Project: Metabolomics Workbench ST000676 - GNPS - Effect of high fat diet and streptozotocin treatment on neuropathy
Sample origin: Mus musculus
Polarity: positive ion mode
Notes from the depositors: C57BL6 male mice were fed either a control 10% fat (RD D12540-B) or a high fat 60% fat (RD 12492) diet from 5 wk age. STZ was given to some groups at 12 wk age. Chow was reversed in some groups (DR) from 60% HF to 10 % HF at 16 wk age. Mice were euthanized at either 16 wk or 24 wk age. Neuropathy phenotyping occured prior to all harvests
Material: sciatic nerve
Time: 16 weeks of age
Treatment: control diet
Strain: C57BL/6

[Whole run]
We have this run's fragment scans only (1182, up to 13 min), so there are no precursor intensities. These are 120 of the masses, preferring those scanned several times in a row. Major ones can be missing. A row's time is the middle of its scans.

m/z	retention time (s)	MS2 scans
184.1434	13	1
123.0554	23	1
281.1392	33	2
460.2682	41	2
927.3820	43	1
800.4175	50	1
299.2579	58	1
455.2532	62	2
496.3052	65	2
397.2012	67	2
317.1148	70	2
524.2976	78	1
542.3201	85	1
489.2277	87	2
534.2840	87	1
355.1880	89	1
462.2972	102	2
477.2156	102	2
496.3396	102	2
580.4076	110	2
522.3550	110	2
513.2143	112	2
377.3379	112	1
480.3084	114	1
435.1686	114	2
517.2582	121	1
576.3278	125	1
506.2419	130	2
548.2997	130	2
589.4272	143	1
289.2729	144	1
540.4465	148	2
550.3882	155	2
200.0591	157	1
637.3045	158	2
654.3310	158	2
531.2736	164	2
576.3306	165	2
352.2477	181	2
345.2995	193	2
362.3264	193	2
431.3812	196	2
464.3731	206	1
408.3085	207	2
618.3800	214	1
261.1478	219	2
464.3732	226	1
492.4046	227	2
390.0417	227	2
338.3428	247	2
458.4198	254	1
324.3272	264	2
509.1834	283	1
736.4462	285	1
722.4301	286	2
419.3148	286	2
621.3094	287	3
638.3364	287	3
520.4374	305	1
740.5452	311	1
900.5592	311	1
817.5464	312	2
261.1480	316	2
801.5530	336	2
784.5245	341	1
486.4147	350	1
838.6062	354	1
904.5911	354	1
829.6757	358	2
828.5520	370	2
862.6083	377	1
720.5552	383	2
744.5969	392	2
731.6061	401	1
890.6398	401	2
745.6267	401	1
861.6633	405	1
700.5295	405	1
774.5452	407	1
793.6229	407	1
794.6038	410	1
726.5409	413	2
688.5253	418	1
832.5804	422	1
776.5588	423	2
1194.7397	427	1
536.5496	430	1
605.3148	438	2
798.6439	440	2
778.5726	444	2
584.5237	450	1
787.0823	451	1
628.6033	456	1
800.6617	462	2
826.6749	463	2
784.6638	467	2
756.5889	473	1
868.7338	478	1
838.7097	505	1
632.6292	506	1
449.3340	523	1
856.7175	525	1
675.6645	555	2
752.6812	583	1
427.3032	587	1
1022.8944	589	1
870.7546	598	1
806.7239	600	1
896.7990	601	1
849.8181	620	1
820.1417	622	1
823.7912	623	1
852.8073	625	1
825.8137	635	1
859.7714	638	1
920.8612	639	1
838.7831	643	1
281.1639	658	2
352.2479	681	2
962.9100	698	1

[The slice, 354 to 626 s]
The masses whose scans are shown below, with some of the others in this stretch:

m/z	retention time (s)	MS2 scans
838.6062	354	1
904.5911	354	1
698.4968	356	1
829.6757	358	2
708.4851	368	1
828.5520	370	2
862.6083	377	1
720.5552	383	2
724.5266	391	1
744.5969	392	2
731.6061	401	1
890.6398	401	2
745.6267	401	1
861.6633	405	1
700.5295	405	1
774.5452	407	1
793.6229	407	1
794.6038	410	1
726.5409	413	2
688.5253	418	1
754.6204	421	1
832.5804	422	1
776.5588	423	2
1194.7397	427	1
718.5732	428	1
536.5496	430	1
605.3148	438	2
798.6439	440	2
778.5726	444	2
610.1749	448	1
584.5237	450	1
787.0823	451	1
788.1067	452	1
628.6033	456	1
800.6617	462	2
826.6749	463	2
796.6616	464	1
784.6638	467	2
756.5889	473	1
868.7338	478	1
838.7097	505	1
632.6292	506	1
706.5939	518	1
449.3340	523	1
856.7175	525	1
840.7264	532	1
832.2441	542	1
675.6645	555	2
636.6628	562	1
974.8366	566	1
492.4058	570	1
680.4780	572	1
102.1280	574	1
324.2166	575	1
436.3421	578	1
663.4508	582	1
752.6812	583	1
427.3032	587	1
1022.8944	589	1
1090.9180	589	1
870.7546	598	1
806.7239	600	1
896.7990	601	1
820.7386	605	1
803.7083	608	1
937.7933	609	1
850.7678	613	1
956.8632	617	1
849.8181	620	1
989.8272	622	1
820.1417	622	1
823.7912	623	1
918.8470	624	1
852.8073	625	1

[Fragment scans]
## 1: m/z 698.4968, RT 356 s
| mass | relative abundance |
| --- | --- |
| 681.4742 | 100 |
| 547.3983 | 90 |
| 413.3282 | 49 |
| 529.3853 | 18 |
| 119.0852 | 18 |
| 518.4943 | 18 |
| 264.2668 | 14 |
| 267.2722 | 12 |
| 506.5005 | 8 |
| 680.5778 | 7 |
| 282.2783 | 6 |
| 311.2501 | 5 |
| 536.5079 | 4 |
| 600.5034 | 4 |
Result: Best ion formula, uncertain: C42H68NO7+. Estimated probability 0.64.
Annotated peaks: 681.4742 C42H65O7+; 547.3983 C33H55O6+; 529.3853 C33H53O5+; 518.4943 C34H64NO2+; 413.3282 C27H43NO2+•; 282.2783 C18H36NO+; 264.2668 C18H34N+; 119.0852 C9H11+

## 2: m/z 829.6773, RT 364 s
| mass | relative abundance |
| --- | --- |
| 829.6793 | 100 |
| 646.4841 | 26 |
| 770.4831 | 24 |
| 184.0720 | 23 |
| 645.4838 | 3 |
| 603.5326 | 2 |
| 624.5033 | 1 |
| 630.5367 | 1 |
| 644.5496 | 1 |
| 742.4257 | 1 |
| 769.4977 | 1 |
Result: Best ion formula, uncertain: C47H94N2O7P+. This scan alone may not settle the call.

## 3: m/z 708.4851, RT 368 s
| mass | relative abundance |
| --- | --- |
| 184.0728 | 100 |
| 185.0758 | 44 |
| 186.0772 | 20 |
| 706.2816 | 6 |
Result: C36H71NO10P+; most likely C36H70NO10P as [M+H]+. No structure assigned. Estimated probability 0.80. Likely class: Glycerophospholipids.
Annotated peaks: 184.0728 C5H15NO4P+

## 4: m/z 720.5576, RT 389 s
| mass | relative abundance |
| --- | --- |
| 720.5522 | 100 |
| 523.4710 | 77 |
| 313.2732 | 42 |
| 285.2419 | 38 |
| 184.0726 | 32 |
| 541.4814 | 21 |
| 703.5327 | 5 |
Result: Best ion formula, uncertain: C39H79NO8P+. This scan alone may not settle the call. Estimated probability 0.72.
Annotated peaks: 720.5522 C39H79NO8P+ (precursor); 541.4814 C33H65O5+; 523.4710 C33H63O4+; 313.2732 C19H37O3+; 285.2419 C17H33O3+; 184.0726 C5H15NO4P+

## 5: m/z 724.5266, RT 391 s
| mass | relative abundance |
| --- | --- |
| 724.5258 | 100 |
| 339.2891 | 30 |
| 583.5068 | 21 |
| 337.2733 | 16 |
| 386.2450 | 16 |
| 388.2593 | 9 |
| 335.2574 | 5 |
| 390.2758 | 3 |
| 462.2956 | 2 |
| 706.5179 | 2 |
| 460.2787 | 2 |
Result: Tentatively the lipid PE O-36:5 (C41H74NO7P, [M+H]+). Estimated probability 0.64.
Annotated peaks: 724.5258 C41H75NO7P+ (precursor); 706.5179 C41H73NO6P+; 583.5068 C39H67O3+; 462.2956 C23H45NO6P+; 460.2787 C23H43NO6P+; 388.2593 C20H39NO4P+; 339.2891 C21H39O3+; 337.2733 C21H37O3+; 335.2574 C21H35O3+

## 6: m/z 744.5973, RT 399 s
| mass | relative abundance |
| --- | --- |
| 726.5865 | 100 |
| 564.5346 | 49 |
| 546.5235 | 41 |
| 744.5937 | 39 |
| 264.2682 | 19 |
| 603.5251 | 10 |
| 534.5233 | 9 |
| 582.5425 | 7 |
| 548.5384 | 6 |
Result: Tentatively the lipid HexCer 36:1;O3 (C42H81NO9, [M+H]+). Estimated probability 0.54.
Annotated peaks: 744.5937 C42H82NO9+ (precursor); 726.5865 C42H80NO8+; 582.5425 C36H72NO4+; 564.5346 C36H70NO3+; 548.5384 C36H70NO2+; 546.5235 C36H68NO2+; 534.5233 C35H68NO2+; 264.2682 C18H34N+

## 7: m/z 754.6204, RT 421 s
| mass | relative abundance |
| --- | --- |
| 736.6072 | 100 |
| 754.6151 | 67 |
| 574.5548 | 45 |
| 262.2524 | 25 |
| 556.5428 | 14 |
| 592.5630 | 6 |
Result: Tentatively the lipid HexCer 38:2;O2 (C44H83NO8, [M+H]+). Estimated probability 0.65.
Annotated peaks: 754.6151 C44H84NO8+ (precursor); 736.6072 C44H82NO7+; 592.5630 C38H74NO3+; 574.5548 C38H72NO2+; 556.5428 C38H70NO+; 262.2524 C18H32N+

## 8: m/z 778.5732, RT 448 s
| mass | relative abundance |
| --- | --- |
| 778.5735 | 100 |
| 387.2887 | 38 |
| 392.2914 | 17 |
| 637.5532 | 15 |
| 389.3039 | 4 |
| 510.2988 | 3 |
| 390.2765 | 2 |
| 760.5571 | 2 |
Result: Tentatively the lipid PE O-40:6 (C45H80NO7P, [M+H]+). Estimated probability 0.55.
Annotated peaks: 778.5735 C45H81NO7P+ (precursor); 637.5532 C43H73O3+; 510.2988 C27H45NO6P+; 389.3039 C25H41O3+; 387.2887 C25H39O3+

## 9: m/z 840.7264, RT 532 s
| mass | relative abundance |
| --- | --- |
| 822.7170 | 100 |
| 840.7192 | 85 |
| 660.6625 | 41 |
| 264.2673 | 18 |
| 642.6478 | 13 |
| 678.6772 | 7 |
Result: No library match. Formula: undetermined. Neutral losses: H2O to 822.7170, C6H12O6 to 660.6625.

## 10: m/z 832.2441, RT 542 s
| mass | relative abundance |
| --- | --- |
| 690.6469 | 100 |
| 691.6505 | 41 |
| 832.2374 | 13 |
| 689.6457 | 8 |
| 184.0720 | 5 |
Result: Likely siloxane background ion. This scan alone may not settle the call. Estimated probability 0.90.

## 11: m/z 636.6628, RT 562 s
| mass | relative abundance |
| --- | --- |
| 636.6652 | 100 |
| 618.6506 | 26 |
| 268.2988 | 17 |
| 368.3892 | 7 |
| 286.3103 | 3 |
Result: Tentatively N-[(2S,3R)-3-hydroxyoctadecan-2-yl]tetracosanamide, CCCCCCCCCCCCCCCCCCCCCCCC(=O)NC(C)C(O)CCCCCCCCCCCCCCC or a related isomer (C42H85NO2, [M+H]+). Estimated probability 0.53.
Annotated peaks: 636.6652 C42H86NO2+ (precursor); 618.6506 C42H84NO+; 368.3892 C24H50NO+; 286.3103 C18H40NO+; 268.2988 C18H38N+

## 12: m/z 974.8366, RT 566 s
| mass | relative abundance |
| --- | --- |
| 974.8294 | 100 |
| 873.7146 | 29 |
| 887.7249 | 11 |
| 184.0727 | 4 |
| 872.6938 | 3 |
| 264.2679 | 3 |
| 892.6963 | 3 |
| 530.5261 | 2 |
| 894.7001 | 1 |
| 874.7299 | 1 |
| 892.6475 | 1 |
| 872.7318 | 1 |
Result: Best ion formula, uncertain: C60H112NO8+. Another ion of the same compound would help confirm this. Estimated probability 0.57.
Annotated peaks: 974.8294 C60H112NO8+ (precursor); 873.7146 C54H97O8+; 872.7318 C54H98NO7+; 264.2679 C18H34N+

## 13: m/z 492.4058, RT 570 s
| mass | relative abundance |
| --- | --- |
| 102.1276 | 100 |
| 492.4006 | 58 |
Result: Best ion formula, uncertain: C30H54NO4+. This scan alone may not settle the call. Estimated probability 0.72.
Annotated peaks: 492.4006 C30H54NO4+ (precursor); 102.1276 C6H16N+

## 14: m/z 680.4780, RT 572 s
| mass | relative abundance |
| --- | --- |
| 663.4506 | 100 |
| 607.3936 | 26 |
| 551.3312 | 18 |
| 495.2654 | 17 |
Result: Tentatively Tris(2,4-di-tert-butylphenyl)phosphate, CC(C)(C)c1ccc(OP(=O)(Oc2ccc(C(C)(C)C)cc2C(C)(C)C)Oc2ccc(C(C)(C)C)cc2C(C)(C)C)c(C(C)(C)C)c1 (C42H63O4P, [M+NH4]+). Estimated probability 0.61. Likely class: Organic phosphoric acids and derivatives.
Annotated peaks: 663.4506 C42H64O4P+; 495.2654 C30H40O4P+
Candidates for C42H63O4P [M+NH4]+, with the chance of each: Tris(2,4-di-tert-butylphenyl)phosphate, CC(C)(C)c1ccc(OP(=O)(Oc2ccc(C(C)(C)C)cc2C(C)(C)C)Oc2ccc(C(C)(C)C)cc2C(C)(C)C)c(C(C)(C)C)c1 (61%); tris(3,5-ditert-butylphenyl) phosphate, CC(C)(C)c1cc(OP(=O)(Oc2cc(C(C)(C)C)cc(C(C)(C)C)c2)Oc2cc(C(C)(C)C)cc(C(C)(C)C)c2)cc(C(C)(C)C)c1 (4%); other (35%)

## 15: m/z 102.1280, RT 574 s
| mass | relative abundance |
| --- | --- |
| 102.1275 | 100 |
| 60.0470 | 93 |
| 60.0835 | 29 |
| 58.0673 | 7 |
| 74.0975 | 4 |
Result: Best ion formula, uncertain: C6H16N+.

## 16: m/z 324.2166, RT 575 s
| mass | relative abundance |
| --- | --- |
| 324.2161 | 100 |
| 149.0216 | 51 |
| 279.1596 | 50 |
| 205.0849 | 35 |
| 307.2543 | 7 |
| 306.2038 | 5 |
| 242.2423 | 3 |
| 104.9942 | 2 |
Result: Ion formula C18H30NO4+; adduct and structure open. This scan alone may not settle the call.

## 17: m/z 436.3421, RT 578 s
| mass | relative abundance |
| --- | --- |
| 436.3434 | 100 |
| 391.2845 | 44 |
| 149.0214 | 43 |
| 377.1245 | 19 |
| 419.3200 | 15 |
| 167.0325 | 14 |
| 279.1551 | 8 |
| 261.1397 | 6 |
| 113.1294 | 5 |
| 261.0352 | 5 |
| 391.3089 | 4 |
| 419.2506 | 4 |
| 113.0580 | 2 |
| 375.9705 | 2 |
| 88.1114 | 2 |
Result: Ion formula C26H46NO4+; adduct and structure open. This scan alone may not settle the call.

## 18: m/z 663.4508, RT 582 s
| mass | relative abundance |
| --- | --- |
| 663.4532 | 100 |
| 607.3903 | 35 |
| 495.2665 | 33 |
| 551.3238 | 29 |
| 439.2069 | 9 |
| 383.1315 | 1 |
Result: Tentatively Tris(2,4-di-tert-butylphenyl)phosphate, CC(C)(C)c1ccc(OP(=O)(Oc2ccc(C(C)(C)C)cc2C(C)(C)C)Oc2ccc(C(C)(C)C)cc2C(C)(C)C)c(C(C)(C)C)c1 (C42H63O4P, [M+H]+). Estimated probability 0.69. Likely class: Organic phosphoric acids and derivatives.
Annotated peaks: 663.4532 C42H64O4P+ (precursor); 607.3903 C38H56O4P+; 551.3238 C34H48O4P+; 495.2665 C30H40O4P+
Candidates for C42H63O4P [M+H]+, with the chance of each: Tris(2,4-di-tert-butylphenyl)phosphate, CC(C)(C)c1ccc(OP(=O)(Oc2ccc(C(C)(C)C)cc2C(C)(C)C)Oc2ccc(C(C)(C)C)cc2C(C)(C)C)c(C(C)(C)C)c1 (69%); tris(3,5-ditert-butylphenyl) phosphate, CC(C)(C)c1cc(OP(=O)(Oc2cc(C(C)(C)C)cc(C(C)(C)C)c2)Oc2cc(C(C)(C)C)cc(C(C)(C)C)c2)cc(C(C)(C)C)c1 (4%); other (27%)

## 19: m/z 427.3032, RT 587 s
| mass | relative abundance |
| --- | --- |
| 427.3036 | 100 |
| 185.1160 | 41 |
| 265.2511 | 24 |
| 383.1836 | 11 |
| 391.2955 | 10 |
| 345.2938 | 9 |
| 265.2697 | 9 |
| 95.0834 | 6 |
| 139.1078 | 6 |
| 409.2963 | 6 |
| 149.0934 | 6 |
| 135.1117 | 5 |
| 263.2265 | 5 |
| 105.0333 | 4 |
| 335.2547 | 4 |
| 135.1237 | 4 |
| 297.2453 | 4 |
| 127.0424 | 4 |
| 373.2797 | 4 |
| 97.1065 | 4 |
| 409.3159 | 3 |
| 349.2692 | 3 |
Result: C24H43O6+; most likely C24H42O6 as [M+H]+. No structure assigned. This scan alone may not settle the call. Estimated probability 0.74.
Annotated peaks: 427.3036 C24H43O6+ (precursor); 409.2963 C24H41O5+; 265.2511 C18H33O+; 185.1160 C10H17O3+; 105.0333 C7H5O+
Candidates for C24H42O6 [M+H]+, with the chance of each: 2-[2-[(Z)-octadec-9-enoyl]oxypropanoyloxy]propanoic acid, CCCCCCCCC=CCCCCCCCC(=O)OC(C)C(=O)OC(C)C(=O)O (17%); 2-(2-hydroxypropanoyloxy)propanoyl octadec-9-enoate, CCCCCCCCC=CCCCCCCCC(=O)OC(=O)C(C)OC(=O)C(C)O (3%); CCCCCCCCC=CCCCCCCCC(=O)OOC(=O)C(C)=CC(O)CO (3%); 4-hydroxy-2-methyl-2-octadec-9-enoyloxy-3-oxopentanoic acid, CCCCCCCCC=CCCCCCCCC(=O)OC(C)(C(=O)O)C(=O)C(C)O (3%); other (74%)

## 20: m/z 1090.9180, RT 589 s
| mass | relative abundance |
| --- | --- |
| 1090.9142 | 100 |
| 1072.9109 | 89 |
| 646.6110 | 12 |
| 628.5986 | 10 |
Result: Tentatively CCCCCCC=CCCCCCCCCCC(=O)OC1C(OCC(NC(=O)C(O)CCCCCCCCCCCCCCC=CCCCCCCCC)C(O)C=CCCCCCCCCCCC)OC(CO)C(O)C1O or a related isomer (C66H123NO10, [M+H]+). Estimated probability 0.53. Likely class: Sphingolipids.
Annotated peaks: 1090.9142 C66H124NO10+ (precursor); 1072.9109 C66H122NO9+; 646.6110 C42H80NO3+

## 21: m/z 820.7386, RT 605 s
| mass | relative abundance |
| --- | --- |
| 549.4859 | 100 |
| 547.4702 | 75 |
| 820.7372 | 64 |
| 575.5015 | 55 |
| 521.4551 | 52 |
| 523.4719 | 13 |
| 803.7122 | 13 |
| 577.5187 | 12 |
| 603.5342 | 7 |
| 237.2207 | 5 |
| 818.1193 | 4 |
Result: triacylglycerol; TG 48:2; C51H94O6; [M+NH4]+.
Annotated peaks: 820.7372 C51H98NO6+ (precursor); 803.7122 C51H95O6+; 603.5342 C39H71O4+; 577.5187 C37H69O4+; 575.5015 C37H67O4+; 549.4859 C35H65O4+; 547.4702 C35H63O4+; 523.4719 C33H63O4+; 521.4551 C33H61O4+; 237.2207 C16H29O+

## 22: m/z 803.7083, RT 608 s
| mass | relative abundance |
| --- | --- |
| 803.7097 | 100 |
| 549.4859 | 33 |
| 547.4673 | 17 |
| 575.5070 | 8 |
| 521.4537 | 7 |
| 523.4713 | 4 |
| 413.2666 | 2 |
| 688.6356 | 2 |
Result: Comes out with scan 21, and the two masses fit one molecule, C51H94O6, as [M+NH4]+ there and [M+H]+ here. So this ion is probably C51H95O6+.
Annotated peaks: 803.7097 C51H95O6+ (precursor); 549.4859 C35H65O4+; 547.4673 C35H63O4+; 523.4713 C33H63O4+; 521.4537 C33H61O4+

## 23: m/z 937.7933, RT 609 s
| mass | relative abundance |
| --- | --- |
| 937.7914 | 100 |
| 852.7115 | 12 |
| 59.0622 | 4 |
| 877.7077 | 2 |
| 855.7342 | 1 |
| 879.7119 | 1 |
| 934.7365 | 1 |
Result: Best ion formula, uncertain: C59H105N2O6+. Another ion of the same compound would help confirm this.

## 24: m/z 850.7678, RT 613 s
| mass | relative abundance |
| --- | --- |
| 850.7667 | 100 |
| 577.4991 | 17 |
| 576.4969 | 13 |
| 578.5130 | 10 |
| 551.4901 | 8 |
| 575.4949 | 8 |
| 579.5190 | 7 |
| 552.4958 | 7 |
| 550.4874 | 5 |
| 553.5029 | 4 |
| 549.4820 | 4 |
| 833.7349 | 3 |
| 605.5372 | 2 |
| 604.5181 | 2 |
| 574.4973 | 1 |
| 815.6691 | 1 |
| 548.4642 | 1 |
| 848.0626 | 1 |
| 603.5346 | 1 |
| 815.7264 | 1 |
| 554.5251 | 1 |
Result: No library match. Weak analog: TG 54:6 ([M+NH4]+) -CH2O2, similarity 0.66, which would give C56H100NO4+. Formula: undetermined.

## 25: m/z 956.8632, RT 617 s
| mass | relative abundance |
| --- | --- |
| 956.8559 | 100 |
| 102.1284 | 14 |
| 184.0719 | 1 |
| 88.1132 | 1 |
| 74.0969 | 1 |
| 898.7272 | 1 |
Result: Best ion formula, uncertain: C61H114NO6+. Estimated probability 0.88.

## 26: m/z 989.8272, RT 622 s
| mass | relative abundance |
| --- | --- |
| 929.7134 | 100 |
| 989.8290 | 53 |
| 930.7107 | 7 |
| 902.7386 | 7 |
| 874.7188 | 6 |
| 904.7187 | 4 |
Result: Ion formula C63H109N2O6+; adduct and structure open. Another ion of the same compound would help confirm this. Some main peaks are unassigned, so the spectrum may be mixed.

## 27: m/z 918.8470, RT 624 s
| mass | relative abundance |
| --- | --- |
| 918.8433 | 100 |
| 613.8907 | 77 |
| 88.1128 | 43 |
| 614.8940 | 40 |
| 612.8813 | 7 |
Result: Best ion formula, uncertain: C58H112NO6+.

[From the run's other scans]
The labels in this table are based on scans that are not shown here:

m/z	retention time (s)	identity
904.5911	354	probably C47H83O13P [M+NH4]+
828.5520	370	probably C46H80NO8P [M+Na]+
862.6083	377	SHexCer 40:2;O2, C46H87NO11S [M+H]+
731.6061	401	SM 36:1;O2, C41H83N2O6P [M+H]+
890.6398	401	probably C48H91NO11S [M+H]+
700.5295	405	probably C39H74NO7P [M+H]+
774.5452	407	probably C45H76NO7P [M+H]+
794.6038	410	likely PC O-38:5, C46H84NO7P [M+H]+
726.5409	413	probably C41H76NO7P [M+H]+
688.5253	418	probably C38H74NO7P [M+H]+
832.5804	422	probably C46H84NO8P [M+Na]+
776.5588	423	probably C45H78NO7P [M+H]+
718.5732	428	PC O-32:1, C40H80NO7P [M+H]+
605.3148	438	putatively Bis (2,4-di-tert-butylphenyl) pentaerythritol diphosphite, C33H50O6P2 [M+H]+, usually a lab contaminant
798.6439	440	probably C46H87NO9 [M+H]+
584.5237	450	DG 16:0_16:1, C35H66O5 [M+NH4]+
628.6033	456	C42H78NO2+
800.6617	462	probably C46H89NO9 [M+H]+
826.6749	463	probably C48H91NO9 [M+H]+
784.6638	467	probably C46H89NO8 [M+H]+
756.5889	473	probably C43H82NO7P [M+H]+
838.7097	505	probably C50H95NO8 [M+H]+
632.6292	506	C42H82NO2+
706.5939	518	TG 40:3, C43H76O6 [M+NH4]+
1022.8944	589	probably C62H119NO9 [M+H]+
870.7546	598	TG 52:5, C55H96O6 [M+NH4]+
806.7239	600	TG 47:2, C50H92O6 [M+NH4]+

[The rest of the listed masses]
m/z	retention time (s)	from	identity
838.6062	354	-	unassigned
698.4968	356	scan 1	tentatively C42H68NO7+
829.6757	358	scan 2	tentatively C47H94N2O7P+
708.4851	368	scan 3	probably C36H70NO10P [M+H]+
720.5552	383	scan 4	tentatively C39H79NO8P+
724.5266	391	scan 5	tentatively PE O-36:5, C41H74NO7P [M+H]+
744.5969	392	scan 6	tentatively HexCer 36:1;O3, C42H81NO9 [M+H]+
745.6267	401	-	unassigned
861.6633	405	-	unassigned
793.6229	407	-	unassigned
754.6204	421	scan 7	tentatively HexCer 38:2;O2, C44H83NO8 [M+H]+
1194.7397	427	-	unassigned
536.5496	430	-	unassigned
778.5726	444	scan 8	tentatively PE O-40:6, C45H80NO7P [M+H]+
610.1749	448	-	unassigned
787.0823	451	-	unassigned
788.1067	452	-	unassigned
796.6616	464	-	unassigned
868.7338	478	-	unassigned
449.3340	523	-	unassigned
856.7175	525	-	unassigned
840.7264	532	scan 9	unassigned
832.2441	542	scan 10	probably a siloxane background ion
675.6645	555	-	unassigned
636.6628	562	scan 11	tentatively N-[(2S,3R)-3-hydroxyoctadecan-2-yl]tetracosanamide or an isomer, C42H85NO2 [M+H]+
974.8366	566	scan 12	tentatively C60H112NO8+
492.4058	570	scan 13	tentatively C30H54NO4+
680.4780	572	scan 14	tentatively Tris(2,4-di-tert-butylphenyl)phosphate, C42H63O4P [M+NH4]+, usually a lab contaminant
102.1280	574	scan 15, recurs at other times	tentatively C6H16N+ (perhaps background, or a peak's tail)
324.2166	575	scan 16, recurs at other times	probably C18H30NO4+ (perhaps background, or a peak's tail)
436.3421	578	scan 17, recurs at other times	probably C26H46NO4+ (perhaps background, or a peak's tail)
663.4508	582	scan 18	tentatively Tris(2,4-di-tert-butylphenyl)phosphate, C42H63O4P [M+H]+, usually a lab contaminant
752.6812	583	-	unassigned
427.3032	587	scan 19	probably C24H42O6 [M+H]+
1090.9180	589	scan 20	tentatively CCCCCCC=CCCCCCCCCCC(=O)OC1C(OCC(NC(=O)C(O)CCCCCCCCCCCCCCC=CCCCCCCCC)C(O)C=CCCCCCCCCCCC)OC(CO)C(O)C1O or an isomer, C66H123NO10 [M+H]+
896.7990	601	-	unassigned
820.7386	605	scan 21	TG 48:2, C51H94O6 [M+NH4]+
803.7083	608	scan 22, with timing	probably [M+H]+ of the molecule that gives 820.7386 (TG 48:2)
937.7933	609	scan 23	tentatively C59H105N2O6+
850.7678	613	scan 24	unassigned
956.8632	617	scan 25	tentatively C61H114NO6+
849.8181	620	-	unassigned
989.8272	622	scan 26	probably C63H109N2O6+ (the spectrum may be mixed)
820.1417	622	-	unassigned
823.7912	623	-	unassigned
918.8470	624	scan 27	tentatively C58H112NO6+
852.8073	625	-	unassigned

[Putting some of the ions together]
- At 605 s, 2 masses probably come from one molecule, TG 48:2 (C51H94O6): 820.7386 [M+NH4]+ and 803.7083 [M+H]+.